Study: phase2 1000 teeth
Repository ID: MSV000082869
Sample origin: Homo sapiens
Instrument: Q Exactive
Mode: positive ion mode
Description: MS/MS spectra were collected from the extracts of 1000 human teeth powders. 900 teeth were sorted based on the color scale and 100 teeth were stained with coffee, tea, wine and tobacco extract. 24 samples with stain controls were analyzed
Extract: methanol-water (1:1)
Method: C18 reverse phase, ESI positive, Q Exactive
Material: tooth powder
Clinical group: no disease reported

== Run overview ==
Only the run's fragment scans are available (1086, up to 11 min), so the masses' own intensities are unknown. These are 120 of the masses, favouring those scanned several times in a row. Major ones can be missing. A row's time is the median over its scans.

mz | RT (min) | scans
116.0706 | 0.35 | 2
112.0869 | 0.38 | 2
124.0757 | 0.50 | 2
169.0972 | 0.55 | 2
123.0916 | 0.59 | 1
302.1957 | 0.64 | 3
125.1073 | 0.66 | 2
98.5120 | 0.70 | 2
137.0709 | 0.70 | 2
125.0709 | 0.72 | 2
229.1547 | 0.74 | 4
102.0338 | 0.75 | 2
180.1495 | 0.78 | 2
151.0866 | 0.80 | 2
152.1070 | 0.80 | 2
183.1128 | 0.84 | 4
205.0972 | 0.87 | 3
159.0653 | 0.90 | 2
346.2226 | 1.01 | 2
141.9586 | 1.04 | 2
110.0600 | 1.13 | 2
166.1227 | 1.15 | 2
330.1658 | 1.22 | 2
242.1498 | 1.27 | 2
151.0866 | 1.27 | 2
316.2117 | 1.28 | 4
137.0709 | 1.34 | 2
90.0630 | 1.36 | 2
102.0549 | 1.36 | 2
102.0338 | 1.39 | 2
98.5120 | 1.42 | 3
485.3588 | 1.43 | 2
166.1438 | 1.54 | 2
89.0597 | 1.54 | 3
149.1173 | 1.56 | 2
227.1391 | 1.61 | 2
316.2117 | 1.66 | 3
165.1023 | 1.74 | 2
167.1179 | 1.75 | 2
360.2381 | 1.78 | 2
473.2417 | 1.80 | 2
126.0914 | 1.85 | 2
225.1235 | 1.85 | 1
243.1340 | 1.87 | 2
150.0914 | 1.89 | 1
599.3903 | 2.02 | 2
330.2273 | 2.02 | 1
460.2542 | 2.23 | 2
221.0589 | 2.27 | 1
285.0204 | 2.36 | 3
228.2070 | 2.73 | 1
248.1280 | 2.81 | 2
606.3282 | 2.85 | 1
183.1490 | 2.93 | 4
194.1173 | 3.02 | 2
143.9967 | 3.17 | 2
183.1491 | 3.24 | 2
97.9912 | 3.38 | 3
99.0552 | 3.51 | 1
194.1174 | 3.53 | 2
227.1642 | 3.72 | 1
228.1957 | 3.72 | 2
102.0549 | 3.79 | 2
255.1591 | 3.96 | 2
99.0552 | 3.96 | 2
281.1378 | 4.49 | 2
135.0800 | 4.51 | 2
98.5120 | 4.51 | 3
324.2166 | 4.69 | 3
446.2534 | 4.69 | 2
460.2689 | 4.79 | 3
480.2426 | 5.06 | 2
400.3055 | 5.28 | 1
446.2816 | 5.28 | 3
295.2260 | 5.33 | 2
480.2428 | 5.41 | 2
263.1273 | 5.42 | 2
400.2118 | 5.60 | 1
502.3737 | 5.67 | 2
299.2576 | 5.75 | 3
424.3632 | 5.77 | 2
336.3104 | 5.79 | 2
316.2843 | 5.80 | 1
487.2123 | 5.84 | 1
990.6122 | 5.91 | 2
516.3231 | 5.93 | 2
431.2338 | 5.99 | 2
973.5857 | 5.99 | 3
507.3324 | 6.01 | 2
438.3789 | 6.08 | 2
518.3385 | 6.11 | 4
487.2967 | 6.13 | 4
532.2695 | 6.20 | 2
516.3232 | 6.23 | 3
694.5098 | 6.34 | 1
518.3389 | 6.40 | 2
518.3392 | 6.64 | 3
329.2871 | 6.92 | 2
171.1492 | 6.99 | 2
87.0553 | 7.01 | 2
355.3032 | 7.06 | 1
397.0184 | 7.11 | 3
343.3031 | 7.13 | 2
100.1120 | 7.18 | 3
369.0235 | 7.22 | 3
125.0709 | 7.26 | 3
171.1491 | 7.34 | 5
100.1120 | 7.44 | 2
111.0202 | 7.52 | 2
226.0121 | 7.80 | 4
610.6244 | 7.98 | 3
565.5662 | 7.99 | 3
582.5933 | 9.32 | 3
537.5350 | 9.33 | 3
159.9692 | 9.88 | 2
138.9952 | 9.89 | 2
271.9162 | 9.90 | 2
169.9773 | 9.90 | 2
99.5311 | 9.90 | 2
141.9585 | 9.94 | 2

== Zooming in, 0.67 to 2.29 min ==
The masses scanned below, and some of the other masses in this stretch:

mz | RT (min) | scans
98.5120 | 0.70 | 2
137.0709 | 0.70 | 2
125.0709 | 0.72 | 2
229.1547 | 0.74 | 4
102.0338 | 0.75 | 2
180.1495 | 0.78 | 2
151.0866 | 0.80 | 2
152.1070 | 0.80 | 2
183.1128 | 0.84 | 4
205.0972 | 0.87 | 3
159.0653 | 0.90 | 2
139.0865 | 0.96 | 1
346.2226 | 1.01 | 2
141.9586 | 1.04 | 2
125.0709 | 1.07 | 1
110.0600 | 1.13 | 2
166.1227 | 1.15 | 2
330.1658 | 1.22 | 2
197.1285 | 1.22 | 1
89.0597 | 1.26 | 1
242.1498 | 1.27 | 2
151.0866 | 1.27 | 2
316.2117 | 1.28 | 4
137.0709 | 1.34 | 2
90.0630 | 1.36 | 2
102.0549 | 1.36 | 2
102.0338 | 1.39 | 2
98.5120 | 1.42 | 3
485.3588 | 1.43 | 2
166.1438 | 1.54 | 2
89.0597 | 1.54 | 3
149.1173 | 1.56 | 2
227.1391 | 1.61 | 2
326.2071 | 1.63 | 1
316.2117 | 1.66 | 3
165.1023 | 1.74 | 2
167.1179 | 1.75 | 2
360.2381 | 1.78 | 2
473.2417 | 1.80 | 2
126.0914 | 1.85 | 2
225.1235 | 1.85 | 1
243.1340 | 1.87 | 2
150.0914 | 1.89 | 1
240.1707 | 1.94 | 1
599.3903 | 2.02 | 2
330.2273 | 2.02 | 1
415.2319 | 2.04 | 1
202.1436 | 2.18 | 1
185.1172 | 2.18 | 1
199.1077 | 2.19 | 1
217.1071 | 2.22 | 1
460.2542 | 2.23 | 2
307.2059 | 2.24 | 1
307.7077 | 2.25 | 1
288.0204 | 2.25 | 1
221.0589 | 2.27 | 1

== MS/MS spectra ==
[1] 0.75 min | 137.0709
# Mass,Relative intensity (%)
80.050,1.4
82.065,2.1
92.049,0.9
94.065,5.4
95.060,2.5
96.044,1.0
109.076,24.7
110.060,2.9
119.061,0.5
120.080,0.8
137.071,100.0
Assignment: Composition C7H9N2O+; not identified further. Estimated probability 1.00.
Annotated peaks: 80.050 = C5H6N+; 82.065 = C5H8N+; 94.065 = C6H8N+; 95.060 = C5H7N2+; 96.044 = C5H6NO+; 109.076 = C6H9N2+; 110.060 = C6H8NO+; 137.071 = precursor

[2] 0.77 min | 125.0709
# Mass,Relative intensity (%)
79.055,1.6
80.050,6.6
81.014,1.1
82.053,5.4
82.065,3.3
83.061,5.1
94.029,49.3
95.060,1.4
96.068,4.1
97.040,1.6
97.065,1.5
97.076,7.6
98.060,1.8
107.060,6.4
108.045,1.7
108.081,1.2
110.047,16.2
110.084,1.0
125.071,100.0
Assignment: C6H9N2O+; most likely C6H8N2O as [M+H]+. No structure assigned. Estimated probability 0.96.
Annotated peaks: 80.050 = C5H6N+; 82.065 = C5H8N+; 83.061 = C4H7N2+; 94.029 = C5H4NO+; 97.076 = C5H9N2+; 107.060 = C6H7N2+; 110.047 = C5H6N2O+•; 125.071 = precursor

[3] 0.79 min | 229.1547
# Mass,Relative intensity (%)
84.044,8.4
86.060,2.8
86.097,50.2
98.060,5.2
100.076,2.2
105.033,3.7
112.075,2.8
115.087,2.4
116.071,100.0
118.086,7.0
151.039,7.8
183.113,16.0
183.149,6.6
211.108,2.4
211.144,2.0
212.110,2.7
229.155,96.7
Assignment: C11H21N2O3+; most likely C11H20N2O3 as [M+H]+. No structure assigned. Estimated probability 0.96.
Annotated peaks: 84.044 = C4H6NO+; 86.097 = C5H12N+; 98.060 = C5H8NO+; 116.071 = C5H10NO2+; 118.086 = C5H12NO2+; 183.113 = C9H15N2O2+; 183.149 = C10H19N2O+; 229.155 = precursor
Chance of each structure for C11H20N2O3 [M+H]+: Leucylproline, CC(C)CC(N)C(=O)N1CCCC1C(=O)O (0.05); Pro-ile, CCC(C)C(NC(=O)C1CCCN1)C(=O)O (0.04); H-Ile-Pro-OH, CCC(C)C(N)C(=O)N1CCCC1C(=O)O (0.04); none of these (0.87)

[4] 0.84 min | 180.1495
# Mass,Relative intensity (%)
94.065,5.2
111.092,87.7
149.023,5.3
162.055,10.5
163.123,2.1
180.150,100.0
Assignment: Ion formula probably C10H18N3+. Estimated probability 0.78.
Annotated peaks: 94.065 = C6H8N+; 111.092 = C6H11N2+; 180.150 = precursor

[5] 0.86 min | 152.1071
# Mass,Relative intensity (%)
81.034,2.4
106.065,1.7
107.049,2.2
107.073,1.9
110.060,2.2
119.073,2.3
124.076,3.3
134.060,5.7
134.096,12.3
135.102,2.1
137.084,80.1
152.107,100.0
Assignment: C9H14NO+; most likely C9H13NO as [M+H]+. No structure assigned. Estimated probability 0.94.
Annotated peaks: 124.076 = C7H10NO+; 134.096 = C9H12N+; 137.084 = C8H11NO+•; 152.107 = precursor

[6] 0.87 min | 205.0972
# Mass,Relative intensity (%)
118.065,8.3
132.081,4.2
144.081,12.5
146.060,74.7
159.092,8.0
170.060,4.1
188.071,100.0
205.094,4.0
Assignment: C11H12N2O2, seen as [M+H]+. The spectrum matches Tryptophan, NC(Cc1c[nH]c2ccccc12)C(=O)O (MSI level 2). Ambiguous: O=C(O)CNCc1c[nH]c2ccccc12 fits too.
Annotated peaks: 118.065 = C8H8N+; 132.081 = C9H10N+; 144.081 = C10H10N+; 146.060 = C9H8NO+; 159.092 = C10H11N2+; 170.060 = C11H8NO+; 188.071 = C11H10NO2+

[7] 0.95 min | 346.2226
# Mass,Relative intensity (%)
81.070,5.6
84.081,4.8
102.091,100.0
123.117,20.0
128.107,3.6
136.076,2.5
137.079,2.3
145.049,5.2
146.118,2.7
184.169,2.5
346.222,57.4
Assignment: C17H32NO6+; most likely C17H31NO6 as [M+H]+. No structure assigned. Estimated probability 0.99.
Annotated peaks: 81.070 = C6H9+; 84.081 = C5H10N+; 102.091 = C5H12NO+; 123.117 = C9H15+; 145.049 = C6H9O4+; 346.222 = precursor
Chance of each structure for C17H31NO6 [M+H]+: CC1(C)CC(OC(=O)CCC(=O)OCCO)CC(C)(C)N1CCO (in silico) (0.16); CC1(C)CC(OCCOC(=O)CCC(=O)O)CC(C)(C)N1CCO (in silico) (0.05); none of these (0.79)

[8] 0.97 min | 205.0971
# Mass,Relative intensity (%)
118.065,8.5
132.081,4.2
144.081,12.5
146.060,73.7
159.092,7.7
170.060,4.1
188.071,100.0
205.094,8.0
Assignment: Tryptophan, C11H12N2O2, [M+H]+, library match (level 2). SMILES [nH]1cc(CC(N)C(=O)O)c2ccccc12 Ambiguous: O=C(O)CNCc1c[nH]c2ccccc12 fits too.
Annotated peaks: 118.065 = C8H8N+; 132.081 = C9H10N+; 144.081 = C10H10N+; 146.060 = C9H8NO+; 159.092 = C10H11N2+; 170.060 = C11H8NO+; 188.071 = C11H10NO2+

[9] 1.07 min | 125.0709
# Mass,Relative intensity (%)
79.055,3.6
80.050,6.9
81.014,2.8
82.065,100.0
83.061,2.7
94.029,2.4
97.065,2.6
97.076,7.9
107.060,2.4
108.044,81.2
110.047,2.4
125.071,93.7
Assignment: C6H9N2O+; most likely C6H8N2O as [M+H]+. No structure assigned. Estimated probability 0.93.
Annotated peaks: 80.050 = C5H6N+; 82.065 = C5H8N+; 97.076 = C5H9N2+; 108.044 = C6H6NO+; 125.071 = precursor

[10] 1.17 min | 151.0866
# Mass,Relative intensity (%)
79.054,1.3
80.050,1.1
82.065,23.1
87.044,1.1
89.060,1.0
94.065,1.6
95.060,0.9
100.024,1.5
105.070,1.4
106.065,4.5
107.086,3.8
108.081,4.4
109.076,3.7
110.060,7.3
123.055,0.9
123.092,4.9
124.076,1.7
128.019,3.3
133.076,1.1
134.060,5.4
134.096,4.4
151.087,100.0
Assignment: Composition C8H11N2O+; not identified further. Estimated probability 1.00.
Annotated peaks: 79.054 = C6H7+; 80.050 = C5H6N+; 82.065 = C5H8N+; 94.065 = C6H8N+; 95.060 = C5H7N2+; 106.065 = C7H8N+; 108.081 = C7H10N+; 109.076 = C6H9N2+; 110.060 = C6H8NO+; 123.055 = C6H7N2O+; 123.092 = C7H11N2+; 124.076 = C7H10NO+; 133.076 = C8H9N2+; 134.060 = C8H8NO+; 151.087 = precursor

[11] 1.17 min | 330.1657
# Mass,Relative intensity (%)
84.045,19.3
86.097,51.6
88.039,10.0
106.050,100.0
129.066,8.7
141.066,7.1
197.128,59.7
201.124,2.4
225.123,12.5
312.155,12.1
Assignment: Composition C14H24N3O6+; not identified further. Estimated probability 1.00.
Annotated peaks: 84.045 = C4H6NO+; 86.097 = C5H12N+; 88.039 = C3H6NO2+; 106.050 = C3H8NO3+; 129.066 = C5H9N2O2+; 141.066 = C6H9N2O2+; 197.128 = C10H17N2O2+; 225.123 = C11H17N2O3+; 312.155 = C14H22N3O5+
Chance of each structure: Glu-Leu-Ser, CC(C)CC(NC(=O)C(N)CCC(=O)O)C(=O)NC(CO)C(=O)O as [M+H-H2O]+ (0.12); CC(C)CC(NC(=O)C1CCC(=O)N1)C(=O)NC(CO)C(=O)O as [M+H]+ (in silico) (0.07); Glu-Ile-Ser, CCC(C)C(NC(=O)C(N)CCC(=O)O)C(=O)NC(CO)C(=O)O as [M+H-H2O]+ (0.04); none of these (0.77)

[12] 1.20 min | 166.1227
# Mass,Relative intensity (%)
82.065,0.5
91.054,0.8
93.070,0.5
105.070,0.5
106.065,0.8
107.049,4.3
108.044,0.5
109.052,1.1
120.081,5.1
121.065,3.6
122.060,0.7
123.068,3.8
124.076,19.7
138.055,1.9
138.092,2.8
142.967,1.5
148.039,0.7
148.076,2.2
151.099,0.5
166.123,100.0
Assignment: Composition C10H16NO+; not identified further. Estimated probability 1.00.
Annotated peaks: 91.054 = C7H7+; 106.065 = C7H8N+; 107.049 = C7H7O+; 120.081 = C8H10N+; 121.065 = C8H9O+; 123.068 = C7H9NO+•; 124.076 = C7H10NO+; 138.092 = C8H12NO+; 166.123 = precursor

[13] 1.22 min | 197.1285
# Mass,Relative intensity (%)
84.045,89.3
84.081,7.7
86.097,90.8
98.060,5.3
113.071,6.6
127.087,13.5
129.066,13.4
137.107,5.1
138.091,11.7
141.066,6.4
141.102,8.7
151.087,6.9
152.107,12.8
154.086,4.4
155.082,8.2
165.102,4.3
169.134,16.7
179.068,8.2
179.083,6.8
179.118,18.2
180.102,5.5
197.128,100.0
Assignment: Composition C10H17N2O2+; not identified further. Estimated probability 0.98.
Annotated peaks: 84.045 = C4H6NO+; 84.081 = C5H10N+; 86.097 = C5H12N+; 98.060 = C5H8NO+; 113.071 = C5H9N2O+; 127.087 = C6H11N2O+; 129.066 = C5H9N2O2+; 137.107 = C8H13N2+; 138.091 = C8H12NO+; 141.066 = C6H9N2O2+; 141.102 = C7H13N2O+; 151.087 = C8H11N2O+; 152.107 = C9H14NO+; 154.086 = C8H12NO2+; 155.082 = C7H11N2O2+; 165.102 = C9H13N2O+; 169.134 = C9H17N2O+; 179.118 = C10H15N2O+; 180.102 = C10H14NO2+; 197.128 = precursor

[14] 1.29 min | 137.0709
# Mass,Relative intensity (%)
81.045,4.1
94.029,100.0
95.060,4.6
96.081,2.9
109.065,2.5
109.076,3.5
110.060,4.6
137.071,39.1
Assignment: Composition C7H9N2O+; not identified further. Estimated probability 0.98.
Annotated peaks: 81.045 = C4H5N2+; 94.029 = C5H4NO+; 95.060 = C5H7N2+; 110.060 = C6H8NO+; 137.071 = precursor

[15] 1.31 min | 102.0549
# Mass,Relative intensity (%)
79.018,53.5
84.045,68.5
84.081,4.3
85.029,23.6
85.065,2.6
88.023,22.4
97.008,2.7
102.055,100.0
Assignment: C4H8NO2+; most likely C4H7NO2 as [M+H]+. No structure assigned. Estimated probability 0.99.
Annotated peaks: 84.045 = C4H6NO+; 85.029 = C4H5O2+; 102.055 = precursor
Chance of each structure: .gamma.-Amino-.beta.-hydroxybutyric acid, NCC(O)CC(=O)O as [M+H-H2O]+ (0.19); 4-aminobut-2-enoic acid, NCC=CC(=O)O as [M+H]+ (0.04); 3-iminobutanoic acid, CC(=N)CC(=O)O as [M+H]+ (0.03); none of these (0.74)

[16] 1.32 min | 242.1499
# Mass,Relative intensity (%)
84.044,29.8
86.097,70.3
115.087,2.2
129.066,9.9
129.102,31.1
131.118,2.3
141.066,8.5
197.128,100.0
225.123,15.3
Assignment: Composition C11H20N3O3+; not identified further. Estimated probability 1.00. Class: Carboxylic acids and derivatives.
Annotated peaks: 84.044 = C4H6NO+; 86.097 = C5H12N+; 129.066 = C5H9N2O2+; 129.102 = C6H13N2O+; 141.066 = C6H9N2O2+; 197.128 = C10H17N2O2+; 225.123 = C11H17N2O3+

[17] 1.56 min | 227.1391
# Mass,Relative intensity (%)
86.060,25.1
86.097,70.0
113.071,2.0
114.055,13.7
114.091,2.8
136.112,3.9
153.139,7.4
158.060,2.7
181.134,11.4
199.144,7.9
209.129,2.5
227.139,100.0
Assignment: C11H19N2O3+; most likely C11H18N2O3 as [M+H]+. No structure assigned. Estimated probability 0.97. Class: Carboxylic acids and derivatives.
Annotated peaks: 86.060 = C4H8NO+; 86.097 = C5H12N+; 114.055 = C5H8NO2+; 136.112 = C9H14N+; 153.139 = C9H17N2+; 181.134 = C10H17N2O+; 199.144 = C10H19N2O2+; 227.139 = precursor
Chance of each structure for C11H18N2O3 [M+H]+: CC(C)CC1NC(=O)C2C(O)CCN2C1=O (0.27); cyclo(L-Leu-L-4-Hyp), CC(C)CC1NC(=O)C2CC(O)CN2C1=O (0.12); cyclo(2-Hydroxy-Pro-Leu), CC(C)CC1NC(=O)C2(O)CCCN2C1=O (0.09); CCC(C)C1NC(=O)C2C(O)CCN2C1=O (0.06); CC(C)CC1N=C(O)C2CCC(O)N2C1=O (0.06); none of these (0.40)

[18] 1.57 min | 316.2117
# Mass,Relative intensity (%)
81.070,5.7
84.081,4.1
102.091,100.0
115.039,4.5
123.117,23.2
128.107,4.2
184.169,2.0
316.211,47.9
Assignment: C16H30NO5+; most likely C16H29NO5 as [M+H]+. No structure assigned. Estimated probability 0.91. Class: Fatty Acyls.
Annotated peaks: 81.070 = C6H9+; 84.081 = C5H10N+; 102.091 = C5H12NO+; 115.039 = C5H7O3+; 123.117 = C9H15+; 128.107 = C7H14NO+; 316.211 = precursor
Chance of each structure for C16H29NO5 [M+H]+: COC(=O)CCC(=O)OCCN1C(C)(C)CC(O)CC1(C)C (0.11); CC1(C)CC(OC(=O)CCCC(=O)O)CC(C)(C)N1CCO (in silico) (0.03); COC(=O)CCC(=O)OC1CC(C)(C)N(CCO)C(C)(C)C1 (in silico) (0.03); none of these (0.83)

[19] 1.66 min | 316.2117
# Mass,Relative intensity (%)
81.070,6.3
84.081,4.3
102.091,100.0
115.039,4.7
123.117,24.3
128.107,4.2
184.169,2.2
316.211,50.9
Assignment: C16H30NO5+; most likely C16H29NO5 as [M+H]+. No structure assigned. Estimated probability 0.91. Class: Fatty Acyls.
Annotated peaks: 81.070 = C6H9+; 84.081 = C5H10N+; 102.091 = C5H12NO+; 115.039 = C5H7O3+; 123.117 = C9H15+; 128.107 = C7H14NO+; 316.211 = precursor
Chance of each structure for C16H29NO5 [M+H]+: COC(=O)CCC(=O)OCCN1C(C)(C)CC(O)CC1(C)C (0.11); CC1(C)CC(OC(=O)CCCC(=O)O)CC(C)(C)N1CCO (in silico) (0.03); COC(=O)CCC(=O)OC1CC(C)(C)N(CCO)C(C)(C)C1 (in silico) (0.03); none of these (0.83)

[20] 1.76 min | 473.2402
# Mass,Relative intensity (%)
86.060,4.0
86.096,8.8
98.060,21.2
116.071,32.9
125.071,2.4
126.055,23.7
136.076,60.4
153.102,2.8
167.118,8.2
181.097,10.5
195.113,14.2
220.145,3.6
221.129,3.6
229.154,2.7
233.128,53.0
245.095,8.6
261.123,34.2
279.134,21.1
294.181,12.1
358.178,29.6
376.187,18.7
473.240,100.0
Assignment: C24H33N4O6+; most likely C24H32N4O6 as [M+H]+. No structure assigned. Estimated probability 0.98. Class: Polypeptides.
Annotated peaks: 86.060 = C4H8NO+; 86.096 = C5H12N+; 98.060 = C5H8NO+; 116.071 = C5H10NO2+; 126.055 = C6H8NO2+; 136.076 = C8H10NO+; 153.102 = C8H13N2O+; 167.118 = C9H15N2O+; 181.097 = C9H13N2O2+; 195.113 = C10H15N2O2+; 220.145 = C12H18N3O+; 221.129 = C12H17N2O2+; 229.154 = C11H21N2O3+; 233.128 = C13H17N2O2+; 245.095 = C18H13O+; 261.123 = C14H17N2O3+; 279.134 = C14H19N2O4+; 294.181 = C15H24N3O3+; 376.187 = C19H26N3O5+; 473.240 = precursor
Chance of each structure for C24H32N4O6 [M+H]+: O=C(O)C1CCCN1C(=O)C(Cc1ccc(O)cc1)NC(=O)C1CCCN1C(=O)C1CCCN1 (in silico) (0.23); none of these (0.77)

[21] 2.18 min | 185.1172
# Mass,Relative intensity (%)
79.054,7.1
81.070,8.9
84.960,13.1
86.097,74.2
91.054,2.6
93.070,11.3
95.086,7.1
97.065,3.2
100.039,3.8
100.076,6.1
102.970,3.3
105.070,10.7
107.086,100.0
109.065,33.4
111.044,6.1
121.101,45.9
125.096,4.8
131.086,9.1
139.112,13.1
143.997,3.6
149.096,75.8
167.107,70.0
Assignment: Mass differences fit H2O to 167.107, 2 H2O to 149.096, CH2O2 to 139.112, CH2O2 + H2O to 121.101. Small ions: 139.112 C9H15O+, 121.101 C9H13+, 111.044 C6H7O2+, 109.065 C7H9O+, 107.086 C8H11+, 95.086 C7H11+, 93.070 C7H9+, 81.070 C6H9+, 79.054 C6H7+.

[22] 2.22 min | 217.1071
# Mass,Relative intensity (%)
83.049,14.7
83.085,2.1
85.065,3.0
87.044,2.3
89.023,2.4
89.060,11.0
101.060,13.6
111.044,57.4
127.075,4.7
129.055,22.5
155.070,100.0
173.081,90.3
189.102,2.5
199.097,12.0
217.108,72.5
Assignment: [M+H]+ of C10H16O5; best candidate, uncertain: Lactone G (AA-DEG), O=C1CCCCC(=O)OCCOCCO1. Estimated probability 0.62.
Annotated peaks: 83.049 = C5H7O+; 89.060 = C4H9O2+; 101.060 = C5H9O2+; 111.044 = C6H7O2+; 127.075 = C7H11O2+; 129.055 = C6H9O3+; 155.070 = C8H11O3+; 173.081 = C8H13O4+; 199.097 = C10H15O4+; 217.108 = precursor
Chance of each structure for C10H16O5 [M+H]+: Lactone G (AA-DEG), O=C1CCCCC(=O)OCCOCCO1 (0.62); none of these (0.38)

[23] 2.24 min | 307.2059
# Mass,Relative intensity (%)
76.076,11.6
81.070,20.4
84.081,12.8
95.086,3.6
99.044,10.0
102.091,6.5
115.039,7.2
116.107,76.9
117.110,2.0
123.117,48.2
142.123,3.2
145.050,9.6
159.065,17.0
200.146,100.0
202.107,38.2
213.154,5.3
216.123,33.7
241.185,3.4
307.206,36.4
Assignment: Small ions: 123.117 C9H15+, 116.107 C6H14NO+, 102.091 C5H12NO+, 99.044 C5H7O2+, 84.081 C5H10N+, 81.070 C6H9+, 76.076 C3H10NO+.

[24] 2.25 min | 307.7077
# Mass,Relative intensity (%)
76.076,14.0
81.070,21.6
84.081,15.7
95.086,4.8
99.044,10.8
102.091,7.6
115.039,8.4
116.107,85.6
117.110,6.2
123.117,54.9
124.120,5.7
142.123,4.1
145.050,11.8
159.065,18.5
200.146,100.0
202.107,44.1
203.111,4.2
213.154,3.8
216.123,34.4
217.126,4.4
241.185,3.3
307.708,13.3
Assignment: Small ions: 102.091 C5H12NO+, 99.044 C5H7O2+, 84.081 C5H10N+, 81.070 C6H9+, 76.076 C3H10NO+. Commonly read as 84.081 (lysine or pipecolate immonium), though other structures fit.

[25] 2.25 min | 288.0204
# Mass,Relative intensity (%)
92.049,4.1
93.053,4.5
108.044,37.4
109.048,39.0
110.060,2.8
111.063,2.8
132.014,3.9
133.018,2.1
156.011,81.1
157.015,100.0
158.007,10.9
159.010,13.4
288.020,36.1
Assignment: [M+H]+ of C10H10ClN3O3S; best candidate, uncertain: Cc1onc(NS(=O)(=O)c2ccc(N)cc2)c1Cl. Estimated probability 0.65.
Annotated peaks: 92.049 = C6H6N+; 108.044 = C6H6NO+; 156.011 = C6H6NO2S+; 159.010 = C6H7O3S+; 288.020 = precursor
Chance of each structure for C10H10ClN3O3S [M+H]+: Cc1onc(NS(=O)(=O)c2ccc(N)cc2)c1Cl (0.65); none of these (0.35)

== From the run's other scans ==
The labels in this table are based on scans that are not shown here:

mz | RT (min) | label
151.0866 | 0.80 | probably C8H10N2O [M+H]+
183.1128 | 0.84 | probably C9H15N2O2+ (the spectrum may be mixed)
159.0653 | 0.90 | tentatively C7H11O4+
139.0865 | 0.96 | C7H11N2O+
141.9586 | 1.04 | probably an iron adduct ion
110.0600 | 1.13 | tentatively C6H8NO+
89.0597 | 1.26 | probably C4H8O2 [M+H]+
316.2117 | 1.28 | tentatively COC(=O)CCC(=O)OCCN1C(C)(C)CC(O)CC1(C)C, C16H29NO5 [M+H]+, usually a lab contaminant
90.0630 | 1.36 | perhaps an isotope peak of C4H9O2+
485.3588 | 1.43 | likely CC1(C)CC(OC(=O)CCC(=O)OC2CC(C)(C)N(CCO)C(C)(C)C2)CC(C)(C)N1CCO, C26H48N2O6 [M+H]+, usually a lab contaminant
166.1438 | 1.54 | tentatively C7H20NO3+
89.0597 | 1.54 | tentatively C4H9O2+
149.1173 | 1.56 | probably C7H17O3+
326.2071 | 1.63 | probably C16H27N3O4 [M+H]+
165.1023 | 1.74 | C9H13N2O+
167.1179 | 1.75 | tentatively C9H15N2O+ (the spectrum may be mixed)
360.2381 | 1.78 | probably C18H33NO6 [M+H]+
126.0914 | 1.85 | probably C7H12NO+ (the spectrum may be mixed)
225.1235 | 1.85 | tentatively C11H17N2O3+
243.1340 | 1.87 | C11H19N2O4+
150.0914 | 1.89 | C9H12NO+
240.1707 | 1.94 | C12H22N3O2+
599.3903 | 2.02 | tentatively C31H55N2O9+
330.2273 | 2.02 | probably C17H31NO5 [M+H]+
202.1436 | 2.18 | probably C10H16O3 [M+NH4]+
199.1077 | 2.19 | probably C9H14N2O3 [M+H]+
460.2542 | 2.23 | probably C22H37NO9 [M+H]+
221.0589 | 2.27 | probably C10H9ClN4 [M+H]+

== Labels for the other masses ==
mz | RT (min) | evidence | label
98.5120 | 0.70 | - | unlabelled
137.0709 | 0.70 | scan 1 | C7H9N2O+
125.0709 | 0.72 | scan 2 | probably C6H8N2O [M+H]+
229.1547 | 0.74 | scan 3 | probably C11H20N2O3 [M+H]+
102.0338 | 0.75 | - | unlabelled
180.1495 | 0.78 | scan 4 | tentatively C10H18N3+
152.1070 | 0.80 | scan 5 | probably C9H13NO [M+H]+
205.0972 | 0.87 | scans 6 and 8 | putatively Tryptophan or an isomer, C11H12N2O2 [M+H]+
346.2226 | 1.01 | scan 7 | probably C17H31NO6 [M+H]+
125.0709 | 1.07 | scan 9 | probably C6H8N2O [M+H]+
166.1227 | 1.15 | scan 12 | C10H16NO+
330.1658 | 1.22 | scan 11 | C14H24N3O6+
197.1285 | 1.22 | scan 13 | C10H17N2O2+
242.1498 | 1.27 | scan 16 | C11H20N3O3+
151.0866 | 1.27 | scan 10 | C8H11N2O+
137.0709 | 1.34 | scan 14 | C7H9N2O+
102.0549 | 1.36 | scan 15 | probably C4H7NO2 [M+H]+
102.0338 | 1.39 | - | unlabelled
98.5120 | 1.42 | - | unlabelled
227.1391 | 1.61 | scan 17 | probably C11H18N2O3 [M+H]+
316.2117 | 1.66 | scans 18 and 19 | probably C16H29NO5 [M+H]+
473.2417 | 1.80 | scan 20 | probably C24H32N4O6 [M+H]+
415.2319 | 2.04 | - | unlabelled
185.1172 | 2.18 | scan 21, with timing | probably [M+H]+ of the molecule that gives 202.1436 (C10H16O3)
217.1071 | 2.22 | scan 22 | tentatively Lactone G (AA-DEG), C10H16O5 [M+H]+, usually a lab contaminant
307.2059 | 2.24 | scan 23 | unlabelled
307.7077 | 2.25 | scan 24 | unlabelled
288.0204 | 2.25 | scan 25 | tentatively Cc1onc(NS(=O)(=O)c2ccc(N)cc2)c1Cl, C10H10ClN3O3S [M+H]+, often an added standard

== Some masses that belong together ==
- At 2.18 min, 2 masses probably come from one molecule, C10H16O3: 202.1436 [M+NH4]+ and 185.1172 [M+H]+.